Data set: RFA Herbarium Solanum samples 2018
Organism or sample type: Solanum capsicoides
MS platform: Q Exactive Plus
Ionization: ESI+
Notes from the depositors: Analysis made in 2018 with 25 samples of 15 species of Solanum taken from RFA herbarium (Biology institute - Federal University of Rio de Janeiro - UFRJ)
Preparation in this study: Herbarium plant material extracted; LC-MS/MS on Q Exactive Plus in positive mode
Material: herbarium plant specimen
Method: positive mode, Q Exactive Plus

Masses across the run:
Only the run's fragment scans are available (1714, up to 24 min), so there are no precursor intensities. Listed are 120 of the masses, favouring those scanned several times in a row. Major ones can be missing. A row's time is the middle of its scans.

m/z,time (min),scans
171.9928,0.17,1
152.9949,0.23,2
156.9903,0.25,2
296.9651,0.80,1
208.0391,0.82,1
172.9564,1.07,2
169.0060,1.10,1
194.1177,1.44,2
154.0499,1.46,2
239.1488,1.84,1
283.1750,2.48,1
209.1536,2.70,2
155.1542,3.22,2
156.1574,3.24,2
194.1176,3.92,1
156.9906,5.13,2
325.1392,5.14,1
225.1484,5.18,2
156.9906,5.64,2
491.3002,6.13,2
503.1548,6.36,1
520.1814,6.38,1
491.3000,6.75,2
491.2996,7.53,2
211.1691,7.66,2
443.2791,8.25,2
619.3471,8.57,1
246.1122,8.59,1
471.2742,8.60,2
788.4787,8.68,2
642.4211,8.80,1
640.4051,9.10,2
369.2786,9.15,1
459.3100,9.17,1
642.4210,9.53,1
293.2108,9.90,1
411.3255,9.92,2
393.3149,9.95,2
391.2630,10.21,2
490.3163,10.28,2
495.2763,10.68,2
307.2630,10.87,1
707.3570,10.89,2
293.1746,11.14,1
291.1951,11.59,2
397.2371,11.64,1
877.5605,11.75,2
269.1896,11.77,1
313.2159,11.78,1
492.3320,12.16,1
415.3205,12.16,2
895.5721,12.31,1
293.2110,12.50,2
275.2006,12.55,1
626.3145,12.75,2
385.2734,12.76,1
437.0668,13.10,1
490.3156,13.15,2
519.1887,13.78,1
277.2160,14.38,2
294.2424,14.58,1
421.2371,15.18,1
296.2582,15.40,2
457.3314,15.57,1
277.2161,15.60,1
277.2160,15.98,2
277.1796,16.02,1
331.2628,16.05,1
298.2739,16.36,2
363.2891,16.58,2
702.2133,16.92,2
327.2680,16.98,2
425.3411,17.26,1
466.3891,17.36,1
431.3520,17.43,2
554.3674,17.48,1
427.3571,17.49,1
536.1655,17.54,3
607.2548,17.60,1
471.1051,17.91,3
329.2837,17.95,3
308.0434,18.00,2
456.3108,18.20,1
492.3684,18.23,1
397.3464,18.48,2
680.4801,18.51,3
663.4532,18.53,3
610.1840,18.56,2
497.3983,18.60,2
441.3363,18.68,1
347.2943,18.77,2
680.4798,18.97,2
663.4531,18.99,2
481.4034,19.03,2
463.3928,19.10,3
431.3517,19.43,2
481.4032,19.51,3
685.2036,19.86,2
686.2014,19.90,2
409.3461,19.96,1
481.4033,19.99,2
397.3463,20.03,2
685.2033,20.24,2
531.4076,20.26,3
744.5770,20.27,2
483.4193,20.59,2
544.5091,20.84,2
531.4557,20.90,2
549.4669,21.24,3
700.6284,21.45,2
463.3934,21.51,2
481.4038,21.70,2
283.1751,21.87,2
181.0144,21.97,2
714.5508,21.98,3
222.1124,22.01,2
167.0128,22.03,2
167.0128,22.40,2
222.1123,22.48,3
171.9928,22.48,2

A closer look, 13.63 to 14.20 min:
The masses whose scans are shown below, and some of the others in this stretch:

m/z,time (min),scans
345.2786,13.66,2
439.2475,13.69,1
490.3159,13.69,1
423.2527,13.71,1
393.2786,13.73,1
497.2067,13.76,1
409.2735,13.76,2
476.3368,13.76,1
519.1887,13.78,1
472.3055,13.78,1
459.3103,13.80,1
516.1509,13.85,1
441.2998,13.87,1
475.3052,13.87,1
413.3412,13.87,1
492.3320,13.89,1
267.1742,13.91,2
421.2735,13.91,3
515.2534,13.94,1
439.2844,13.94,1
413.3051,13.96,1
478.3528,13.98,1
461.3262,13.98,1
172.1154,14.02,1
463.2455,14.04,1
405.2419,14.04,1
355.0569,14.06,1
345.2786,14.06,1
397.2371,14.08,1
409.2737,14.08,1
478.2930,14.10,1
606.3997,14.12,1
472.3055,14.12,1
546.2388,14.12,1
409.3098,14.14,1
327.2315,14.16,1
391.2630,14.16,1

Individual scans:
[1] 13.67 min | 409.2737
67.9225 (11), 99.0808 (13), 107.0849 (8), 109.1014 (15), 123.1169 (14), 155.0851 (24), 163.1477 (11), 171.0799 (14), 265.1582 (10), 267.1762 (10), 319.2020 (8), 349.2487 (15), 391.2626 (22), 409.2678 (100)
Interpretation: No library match. Candidate ion formulas, none certain: C27H37O3+ 0.95. If C27H37O3+: peaks explained: 391.2626 C27H35O2+, 265.1582 C19H21O+, 171.0799 C12H11O+, 163.1477 C12H19+, 155.0851 C12H11+, 123.1169 C9H15+, 109.1014 C8H13+, 107.0849 C8H11+, 99.0808 C6H11O+. Losses from the precursor: H2O to 391.2626.

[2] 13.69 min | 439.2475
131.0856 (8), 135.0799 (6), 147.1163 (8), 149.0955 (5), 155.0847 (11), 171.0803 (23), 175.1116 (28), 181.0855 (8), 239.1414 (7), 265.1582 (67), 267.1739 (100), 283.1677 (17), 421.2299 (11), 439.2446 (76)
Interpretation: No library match. No confident formula. Fragments with one fitting formula: 147.1163 C11H15+, 135.0799 C9H11O+, 131.0856 C10H11+.

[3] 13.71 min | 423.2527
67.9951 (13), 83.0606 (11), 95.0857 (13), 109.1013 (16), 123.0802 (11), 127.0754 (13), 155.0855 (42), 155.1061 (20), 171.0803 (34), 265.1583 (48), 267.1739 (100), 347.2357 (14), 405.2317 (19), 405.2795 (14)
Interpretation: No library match. Candidate ion formulas, none certain: C27H35O4+ 0.54. If C27H35O4+: assigned product ions: 267.1739 C19H23O+, 265.1583 C19H21O+, 171.0803 C12H11O+, 155.1061 C9H15O2+, 155.0855 C12H11+, 127.0754 C7H11O2+, 123.0802 C8H11O+, 109.1013 C8H13+, 95.0857 C7H11+.

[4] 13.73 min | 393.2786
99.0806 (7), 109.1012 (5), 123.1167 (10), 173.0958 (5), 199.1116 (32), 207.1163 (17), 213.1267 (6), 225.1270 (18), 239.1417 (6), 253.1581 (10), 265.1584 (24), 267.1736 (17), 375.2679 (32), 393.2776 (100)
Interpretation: Ion formula C27H37O2+; adduct and structure open.
Peak assignments:
  393.2776: C27H37O2+ precursor
  375.2679: C27H35O+ (H2O lost)
  267.1736: C19H23O+
  265.1584: C19H21O+
  253.1581: C18H21O+
  225.1270: C16H17O+
  213.1267: C15H17O+
  207.1163: C16H15+
  199.1116: C14H15O+
  173.0958: C12H13O+
  123.1167: C9H15+
  109.1012: C8H13+
  99.0806: C6H11O+

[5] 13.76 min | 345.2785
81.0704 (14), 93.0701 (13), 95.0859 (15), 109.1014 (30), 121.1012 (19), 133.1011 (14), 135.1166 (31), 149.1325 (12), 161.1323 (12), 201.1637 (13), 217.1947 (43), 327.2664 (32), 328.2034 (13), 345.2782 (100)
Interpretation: Ion formula C23H37O2+; adduct and structure open.
Peak assignments:
  345.2782: C23H37O2+ precursor
  217.1947: C16H25+
  201.1637: C15H21+
  161.1323: C12H17+
  149.1325: C11H17+
  135.1166: C10H15+
  133.1011: C10H13+
  109.1014: C8H13+
  95.0859: C7H11+
  93.0701: C7H9+
  81.0704: C6H9+

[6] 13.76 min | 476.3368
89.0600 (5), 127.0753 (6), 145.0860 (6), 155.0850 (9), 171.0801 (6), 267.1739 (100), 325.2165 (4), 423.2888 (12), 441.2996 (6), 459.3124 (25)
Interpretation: Likely formula C28H42O5 ([M+NH4]+, ion C28H46NO5+). Some main peaks are unassigned, so the spectrum may be mixed.

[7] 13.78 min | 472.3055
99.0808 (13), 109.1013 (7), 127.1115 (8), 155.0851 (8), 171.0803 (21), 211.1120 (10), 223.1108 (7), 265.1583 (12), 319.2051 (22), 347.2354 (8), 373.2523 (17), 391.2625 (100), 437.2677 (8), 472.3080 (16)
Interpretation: Ion formula C28H42NO5+; adduct and structure open.
Peak assignments:
  472.3080: C28H42NO5+ precursor
  437.2677: C28H37O4+ (H2O + NH3 lost)
  391.2625: C27H35O2+
  373.2523: C27H33O+
  265.1583: C19H21O+
  223.1108: C16H15O+
  211.1120: C15H15O+
  171.0803: C12H11O+
  155.0851: C12H11+
  127.1115: C8H15O+
  109.1013: C8H13+
  99.0808: C6H11O+

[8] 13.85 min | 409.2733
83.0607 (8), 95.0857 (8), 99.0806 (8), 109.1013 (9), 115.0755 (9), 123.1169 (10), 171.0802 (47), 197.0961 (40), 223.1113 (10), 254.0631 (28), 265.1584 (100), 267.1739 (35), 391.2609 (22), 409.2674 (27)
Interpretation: Ion formula C27H37O3+; adduct and structure open.
Peak assignments:
  267.1739: C19H23O+
  265.1584: C19H21O+
  223.1113: C16H15O+
  197.0961: C14H13O+
  171.0802: C12H11O+
  123.1169: C9H15+
  115.0755: C6H11O2+
  109.1013: C8H13+
  99.0806: C6H11O+
  95.0857: C7H11+

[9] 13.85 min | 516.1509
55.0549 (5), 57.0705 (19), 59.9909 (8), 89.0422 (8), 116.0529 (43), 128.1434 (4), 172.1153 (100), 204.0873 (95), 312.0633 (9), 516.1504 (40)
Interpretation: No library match. Candidate ion formulas, none certain: C26H30NO6S2+ 0.18.

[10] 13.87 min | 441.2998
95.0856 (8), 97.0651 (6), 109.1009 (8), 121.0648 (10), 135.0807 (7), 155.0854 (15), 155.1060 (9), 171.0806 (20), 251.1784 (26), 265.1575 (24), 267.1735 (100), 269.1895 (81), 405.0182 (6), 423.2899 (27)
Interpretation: Ion formula C28H41O4+; adduct and structure open. Class: Steroids and steroid derivatives.
Peak assignments:
  423.2899: C28H39O3+ (H2O lost)
  269.1895: C19H25O+
  267.1735: C19H23O+
  171.0806: C12H11O+
  155.1060: C9H15O2+
  155.0854: C12H11+
  135.0807: C9H11O+
  121.0648: C8H9O+
  109.1009: C8H13+
  97.0651: C6H9O+
  95.0856: C7H11+

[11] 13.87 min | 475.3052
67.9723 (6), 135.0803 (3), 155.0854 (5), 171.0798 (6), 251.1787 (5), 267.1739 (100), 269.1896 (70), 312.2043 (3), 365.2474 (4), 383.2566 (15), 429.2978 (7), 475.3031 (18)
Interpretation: Ion formula C28H43O6+; adduct and structure open.
Peak assignments:
  475.3031: C28H43O6+ precursor
  269.1896: C19H25O+
  267.1739: C19H23O+
  251.1787: C19H23+
  171.0798: C12H11O+
  155.0854: C12H11+

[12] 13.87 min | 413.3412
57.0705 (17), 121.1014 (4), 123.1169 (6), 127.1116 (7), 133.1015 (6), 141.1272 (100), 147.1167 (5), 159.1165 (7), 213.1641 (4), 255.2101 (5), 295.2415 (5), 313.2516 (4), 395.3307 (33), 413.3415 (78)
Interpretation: Ion formula C28H45O2+; adduct and structure open. Class: Steroids and steroid derivatives.
Peak assignments:
  413.3415: C28H45O2+ precursor
  395.3307: C28H43O+ (H2O lost)
  295.2415: C22H31+
  255.2101: C19H27+
  213.1641: C16H21+
  159.1165: C12H15+
  147.1167: C11H15+
  141.1272: C9H17O+
  133.1015: C10H13+
  127.1116: C8H15O+
  123.1169: C9H15+
  57.0705: C4H9+

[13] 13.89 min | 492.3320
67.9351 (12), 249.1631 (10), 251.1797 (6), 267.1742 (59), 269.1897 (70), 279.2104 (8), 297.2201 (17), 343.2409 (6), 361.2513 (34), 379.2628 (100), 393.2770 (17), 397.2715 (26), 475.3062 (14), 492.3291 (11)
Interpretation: Ion formula probably C28H46NO6+.
Peak assignments:
  492.3291: C28H46NO6+ precursor
  475.3062: C28H43O6+ (NH3 lost)
  379.2628: C26H35O2+
  343.2409: C26H31+
  269.1897: C19H25O+
  267.1742: C19H23O+
  251.1797: C19H23+
  249.1631: C19H21+

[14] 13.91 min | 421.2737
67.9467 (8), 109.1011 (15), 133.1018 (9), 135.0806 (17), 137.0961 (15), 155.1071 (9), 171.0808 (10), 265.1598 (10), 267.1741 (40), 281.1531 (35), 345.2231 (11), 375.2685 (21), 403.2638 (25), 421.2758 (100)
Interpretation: Ion formula C28H37O3+; adduct and structure open. Class: Steroids and steroid derivatives.
Peak assignments:
  421.2758: C28H37O3+ precursor
  403.2638: C28H35O2+ (H2O lost)
  375.2685: C27H35O+ (CH2O2 lost)
  281.1531: C19H21O2+
  267.1741: C19H23O+
  171.0808: C12H11O+
  155.1071: C9H15O2+
  137.0961: C9H13O+
  135.0806: C9H11O+
  133.1018: C10H13+
  109.1011: C8H13+

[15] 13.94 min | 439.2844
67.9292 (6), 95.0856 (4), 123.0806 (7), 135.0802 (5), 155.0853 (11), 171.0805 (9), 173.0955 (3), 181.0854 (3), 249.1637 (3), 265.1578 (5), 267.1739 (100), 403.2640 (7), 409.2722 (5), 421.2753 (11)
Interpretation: Ion formula C28H39O4+; adduct and structure open. Class: Steroids and steroid derivatives.
Peak assignments:
  403.2640: C28H35O2+ (2 H2O lost)
  267.1739: C19H23O+
  265.1578: C19H21O+
  171.0805: C12H11O+
  155.0853: C12H11+
  135.0802: C9H11O+
  123.0806: C8H11O+

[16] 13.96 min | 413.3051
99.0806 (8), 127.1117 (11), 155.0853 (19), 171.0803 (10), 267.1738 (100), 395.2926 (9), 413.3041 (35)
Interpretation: Ion formula C27H41O3+; adduct and structure open. Class: Steroids and steroid derivatives.
Peak assignments:
  413.3041: C27H41O3+ precursor
  267.1738: C19H23O+
  171.0803: C12H11O+
  155.0853: C12H11+
  127.1117: C8H15O+
  99.0806: C6H11O+

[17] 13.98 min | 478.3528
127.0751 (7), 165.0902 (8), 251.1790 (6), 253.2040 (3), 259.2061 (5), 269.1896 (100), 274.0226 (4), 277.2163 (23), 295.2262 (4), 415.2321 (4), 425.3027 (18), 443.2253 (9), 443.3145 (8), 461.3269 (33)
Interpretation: Ion formula probably C28H48NO5+. Some main peaks are unassigned, so the spectrum may be mixed.

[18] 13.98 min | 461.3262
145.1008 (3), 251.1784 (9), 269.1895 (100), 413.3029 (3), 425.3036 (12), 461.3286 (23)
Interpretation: Ion formula C28H45O5+; adduct and structure open.
Peak assignments:
  461.3286: C28H45O5+ precursor
  425.3036: C28H41O3+ (2 H2O lost)
  269.1895: C19H25O+
  251.1784: C19H23+

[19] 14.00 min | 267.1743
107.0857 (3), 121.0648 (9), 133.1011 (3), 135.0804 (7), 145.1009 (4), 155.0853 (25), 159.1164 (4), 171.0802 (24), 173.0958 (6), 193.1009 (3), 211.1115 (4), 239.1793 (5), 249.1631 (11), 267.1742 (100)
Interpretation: Ion formula C19H23O+; adduct and structure open. Class: Steroids and steroid derivatives.
Peak assignments:
  267.1742: C19H23O+ precursor
  249.1631: C19H21+ (H2O lost)
  239.1793: C18H23+ (CO lost)
  211.1115: C15H15O+ (C4H8 lost)
  193.1009: C15H13+ (C4H10O lost)
  173.0958: C12H13O+ (C7H10 lost)
  171.0802: C12H11O+ (C7H12 lost)
  159.1164: C12H15+
  155.0853: C12H11+
  145.1009: C11H13+
  135.0804: C9H11O+
  133.1011: C10H13+
  121.0648: C8H9O+
  107.0857: C8H11+

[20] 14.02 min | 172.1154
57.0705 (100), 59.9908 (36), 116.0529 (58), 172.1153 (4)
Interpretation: Likely formula C9H17NS ([M+H]+, ion C9H18NS+).
Structure candidates for C9H17NS [M+H]+, most likely first:
  1-isothiocyanato-2,4,4-trimethylpentane, CC(CN=C=S)CC(C)(C)C (0.14)
  CC(C)CCCCCN=C=S (in silico) (0.07)
  1-isothiocyanatooctane, CCCCCCCCN=C=S (0.05)
  something else (0.74)
Peak assignments:
  172.1153: C9H18NS+ precursor
  116.0529: C5H10NS+ (C4H8 lost)
  59.9908: CH2NS+
  57.0705: C4H9+

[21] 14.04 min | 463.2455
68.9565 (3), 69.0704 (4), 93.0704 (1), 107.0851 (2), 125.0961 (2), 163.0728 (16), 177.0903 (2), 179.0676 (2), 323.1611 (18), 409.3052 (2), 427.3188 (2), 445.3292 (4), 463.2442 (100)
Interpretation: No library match. No confident formula. Fragments with one fitting formula: 125.0961 C8H13O+, 107.0851 C8H11+.

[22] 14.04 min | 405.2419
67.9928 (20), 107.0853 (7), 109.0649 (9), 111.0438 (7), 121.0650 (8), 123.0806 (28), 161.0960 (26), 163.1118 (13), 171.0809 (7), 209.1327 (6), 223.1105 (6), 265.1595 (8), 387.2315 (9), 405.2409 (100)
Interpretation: Ion formula probably C27H33O3+.
Peak assignments:
  405.2409: C27H33O3+ precursor
  387.2315: C27H31O2+ (H2O lost)
  265.1595: C19H21O+
  209.1327: C16H17+
  171.0809: C12H11O+
  163.1118: C11H15O+
  161.0960: C11H13O+
  123.0806: C8H11O+
  121.0650: C8H9O+
  111.0438: C6H7O2+
  109.0649: C7H9O+
  107.0853: C8H11+

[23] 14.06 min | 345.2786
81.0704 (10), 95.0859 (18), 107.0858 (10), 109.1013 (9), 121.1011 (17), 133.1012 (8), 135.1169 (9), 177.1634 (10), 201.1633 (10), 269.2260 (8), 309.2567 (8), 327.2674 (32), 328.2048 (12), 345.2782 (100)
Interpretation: Ion formula C23H37O2+; adduct and structure open.
Peak assignments:
  345.2782: C23H37O2+ precursor
  327.2674: C23H35O+ (H2O lost)
  309.2567: C23H33+ (2 H2O lost)
  269.2260: C20H29+ (C3H8O2 lost)
  201.1633: C15H21+
  177.1634: C13H21+
  135.1169: C10H15+
  133.1012: C10H13+
  109.1013: C8H13+
  107.0858: C8H11+
  95.0859: C7H11+
  81.0704: C6H9+

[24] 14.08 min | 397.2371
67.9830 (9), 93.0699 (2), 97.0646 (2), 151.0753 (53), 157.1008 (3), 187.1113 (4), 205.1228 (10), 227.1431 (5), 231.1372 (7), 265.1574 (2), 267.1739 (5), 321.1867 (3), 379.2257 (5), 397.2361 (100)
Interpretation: Ion formula probably C25H33O4+. Possibly formed in the source.
Peak assignments:
  397.2361: C25H33O4+ precursor
  379.2257: C25H31O3+ (H2O lost)
  267.1739: C19H23O+
  231.1372: C15H19O2+
  227.1431: C16H19O+
  205.1228: C13H17O2+
  187.1113: C13H15O+
  157.1008: C12H13+
  151.0753: C9H11O2+
  97.0646: C6H9O+
  93.0699: C7H9+

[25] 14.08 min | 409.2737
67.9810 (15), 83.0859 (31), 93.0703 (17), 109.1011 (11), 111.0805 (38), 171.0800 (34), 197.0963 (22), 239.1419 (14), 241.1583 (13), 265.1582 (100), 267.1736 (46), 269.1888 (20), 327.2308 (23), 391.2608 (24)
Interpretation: Ion formula C27H37O3+; adduct and structure open.
Peak assignments:
  327.2308: C22H31O2+ (C5H6O lost)
  267.1736: C19H23O+
  265.1582: C19H21O+
  241.1583: C17H21O+
  197.0963: C14H13O+
  171.0800: C12H11O+
  111.0805: C7H11O+
  109.1011: C8H13+
  93.0703: C7H9+
  83.0859: C6H11+

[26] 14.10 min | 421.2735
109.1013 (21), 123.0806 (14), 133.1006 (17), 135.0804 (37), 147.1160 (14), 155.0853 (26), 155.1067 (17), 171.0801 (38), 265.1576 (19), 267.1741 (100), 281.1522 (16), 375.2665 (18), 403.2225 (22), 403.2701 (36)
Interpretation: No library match. Candidate ion formulas, none certain: C28H37O3+ 0.89. If C28H37O3+: fragment formulas: 267.1741 C19H23O+, 171.0801 C12H11O+, 155.1067 C9H15O2+, 155.0853 C12H11+, 147.1160 C11H15+, 135.0804 C9H11O+, 133.1006 C10H13+, 123.0806 C8H11O+, 109.1013 C8H13+.

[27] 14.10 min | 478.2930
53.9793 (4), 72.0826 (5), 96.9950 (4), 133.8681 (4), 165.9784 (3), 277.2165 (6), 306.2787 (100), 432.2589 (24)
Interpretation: [M+H]+ of C23H44NO7P; a weak lead is GP-NAE 18:2, CCCCCC=CCC=CCCCCCCCC(=O)NCCOP(=O)(O)OCC(O)CO or something close to it. Class: Glycerophospholipids.
Peak assignments:
  306.2787: C20H36NO+
  277.2165: C18H29O2+

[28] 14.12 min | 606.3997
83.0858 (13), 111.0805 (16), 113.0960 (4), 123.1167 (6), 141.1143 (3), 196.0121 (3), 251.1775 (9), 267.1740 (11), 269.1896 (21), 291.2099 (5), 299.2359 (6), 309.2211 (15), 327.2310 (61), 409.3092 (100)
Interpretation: Likely formula C34H52O8 ([M+NH4]+, ion C34H56NO8+). Class: Steroids and steroid derivatives.
Peak assignments:
  409.3092: C28H41O2+
  327.2310: C22H31O2+
  309.2211: C22H29O+
  299.2359: C21H31O+
  291.2099: C22H27+
  269.1896: C19H25O+
  267.1740: C19H23O+
  123.1167: C9H15+
  113.0960: C7H13O+
  111.0805: C7H11O+
  83.0858: C6H11+

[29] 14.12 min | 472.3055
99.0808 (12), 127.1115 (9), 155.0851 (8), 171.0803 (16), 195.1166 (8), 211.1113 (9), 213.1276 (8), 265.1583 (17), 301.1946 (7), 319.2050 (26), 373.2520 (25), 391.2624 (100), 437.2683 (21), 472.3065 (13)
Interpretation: Ion formula C28H42NO5+; adduct and structure open.
Peak assignments:
  472.3065: C28H42NO5+ precursor
  437.2683: C28H37O4+ (H2O + NH3 lost)
  391.2624: C27H35O2+
  373.2520: C27H33O+
  265.1583: C19H21O+
  213.1276: C15H17O+
  211.1113: C15H15O+
  195.1166: C15H15+
  171.0803: C12H11O+
  155.0851: C12H11+
  127.1115: C8H15O+
  99.0808: C6H11O+

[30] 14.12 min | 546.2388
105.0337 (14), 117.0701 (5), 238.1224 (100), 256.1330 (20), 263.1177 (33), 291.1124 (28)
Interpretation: Ion formula C34H32N3O4+; adduct and structure open.
Peak assignments:
  291.1124: C18H15N2O2+
  263.1177: C17H15N2O+
  256.1330: C16H18NO2+
  238.1224: C16H16NO+
  117.0701: C9H9+
  105.0337: C7H5O+

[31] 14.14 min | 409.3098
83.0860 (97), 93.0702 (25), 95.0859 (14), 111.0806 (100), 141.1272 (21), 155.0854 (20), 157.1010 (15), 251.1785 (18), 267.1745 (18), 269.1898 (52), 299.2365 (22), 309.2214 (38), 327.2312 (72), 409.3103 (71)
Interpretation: Ion formula C28H41O2+; adduct and structure open.
Peak assignments:
  409.3103: C28H41O2+ precursor
  327.2312: C22H31O2+ (C6H10 lost)
  309.2214: C22H29O+
  299.2365: C21H31O+
  269.1898: C19H25O+
  267.1745: C19H23O+
  251.1785: C19H23+
  157.1010: C12H13+
  155.0854: C12H11+
  141.1272: C9H17O+
  111.0806: C7H11O+
  95.0859: C7H11+
  93.0702: C7H9+
  83.0860: C6H11+

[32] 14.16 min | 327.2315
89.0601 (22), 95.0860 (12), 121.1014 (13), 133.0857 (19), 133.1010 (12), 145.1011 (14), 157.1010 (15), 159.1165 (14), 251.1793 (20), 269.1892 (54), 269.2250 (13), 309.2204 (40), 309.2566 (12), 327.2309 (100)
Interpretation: Ion formula C22H31O2+; adduct and structure open.
Peak assignments:
  327.2309: C22H31O2+ precursor
  309.2204: C22H29O+ (H2O lost)
  269.1892: C19H25O+ (C3H6O lost)
  251.1793: C19H23+ (C3H8O2 lost)
  159.1165: C12H15+
  157.1010: C12H13+
  145.1011: C11H13+
  133.1010: C10H13+
  95.0860: C7H11+

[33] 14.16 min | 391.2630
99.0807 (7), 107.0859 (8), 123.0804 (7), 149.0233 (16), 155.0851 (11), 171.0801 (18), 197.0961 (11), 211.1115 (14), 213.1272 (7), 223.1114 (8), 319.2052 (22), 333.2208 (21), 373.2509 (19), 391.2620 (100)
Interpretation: Ion formula probably C27H35O2+.
Peak assignments:
  391.2620: C27H35O2+ precursor
  333.2208: C24H29O+ (C3H6O lost)
  319.2052: C23H27O+ (C4H8O lost)
  223.1114: C16H15O+
  213.1272: C15H17O+
  211.1115: C15H15O+
  197.0961: C14H13O+
  171.0801: C12H11O+
  155.0851: C12H11+
  123.0804: C8H11O+
  107.0859: C8H11+
  99.0807: C6H11O+

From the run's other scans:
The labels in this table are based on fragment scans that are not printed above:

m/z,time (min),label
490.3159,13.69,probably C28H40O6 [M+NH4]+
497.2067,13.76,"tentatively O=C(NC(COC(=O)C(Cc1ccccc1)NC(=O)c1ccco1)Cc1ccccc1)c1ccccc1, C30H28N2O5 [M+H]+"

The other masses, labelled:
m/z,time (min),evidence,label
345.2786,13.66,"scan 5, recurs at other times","C23H37O2+ (perhaps background, or a peak's tail)"
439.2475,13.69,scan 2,unknown
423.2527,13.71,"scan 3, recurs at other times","unknown (perhaps background, or a peak's tail)"
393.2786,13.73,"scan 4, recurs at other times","C27H37O2+ (perhaps background, or a peak's tail)"
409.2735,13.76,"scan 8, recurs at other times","C27H37O3+ (perhaps background, or a peak's tail)"
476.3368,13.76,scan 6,probably C28H42O5 [M+NH4]+ (the spectrum may be mixed)
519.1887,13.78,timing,probably [M+Na]+ of the molecule that gives 497.2067 (C30H28N2O5)
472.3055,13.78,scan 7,C28H42NO5+
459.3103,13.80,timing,probably [M+H]+ of the molecule that gives 476.3368 (C28H42O5)
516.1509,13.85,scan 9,unknown
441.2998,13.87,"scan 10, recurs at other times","C28H41O4+ (perhaps background, or a peak's tail)"
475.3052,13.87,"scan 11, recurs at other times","C28H43O6+ (perhaps background, or a peak's tail)"
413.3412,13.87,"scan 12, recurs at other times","C28H45O2+ (perhaps background, or a peak's tail)"
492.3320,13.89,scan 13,tentatively C28H46NO6+
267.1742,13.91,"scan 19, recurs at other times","C19H23O+ (perhaps background, or a peak's tail)"
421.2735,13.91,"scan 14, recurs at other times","C28H37O3+ (perhaps background, or a peak's tail)"
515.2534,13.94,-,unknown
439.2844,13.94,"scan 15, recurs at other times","C28H39O4+ (perhaps background, or a peak's tail)"
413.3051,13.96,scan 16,C27H41O3+
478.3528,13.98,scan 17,tentatively C28H48NO5+ (the spectrum may be mixed)
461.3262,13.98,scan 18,C28H45O5+
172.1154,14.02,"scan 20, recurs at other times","probably C9H17NS [M+H]+ (perhaps background, or a peak's tail)"
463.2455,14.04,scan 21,unknown
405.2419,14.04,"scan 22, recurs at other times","tentatively C27H33O3+ (perhaps background, or a peak's tail)"
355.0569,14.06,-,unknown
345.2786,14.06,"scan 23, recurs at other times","C23H37O2+ (perhaps background, or a peak's tail)"
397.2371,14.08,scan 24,tentatively C25H33O4+
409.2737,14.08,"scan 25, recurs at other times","C27H37O3+ (perhaps background, or a peak's tail)"
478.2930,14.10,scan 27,"tentatively GP-NAE 18:2 or an isomer, C23H44NO7P [M+H]+"
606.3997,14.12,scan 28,probably C34H52O8 [M+NH4]+
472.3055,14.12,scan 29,C28H42NO5+
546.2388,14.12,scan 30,C34H32N3O4+
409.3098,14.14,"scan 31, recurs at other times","C28H41O2+ (perhaps background, or a peak's tail)"
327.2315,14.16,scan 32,C22H31O2+
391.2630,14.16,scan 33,tentatively C27H35O2+

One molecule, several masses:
- At 13.76 min, 2 masses probably come from one molecule, tentatively O=C(NC(COC(=O)C(Cc1ccccc1)NC(=O)c1ccco1)Cc1ccccc1)c1ccccc1 (C30H28N2O5): 497.2067 [M+H]+ and 519.1887 [M+Na]+.
- At 13.76 min, 2 masses probably come from one molecule, C28H42O5: 476.3368 [M+NH4]+ and 459.3103 [M+H]+.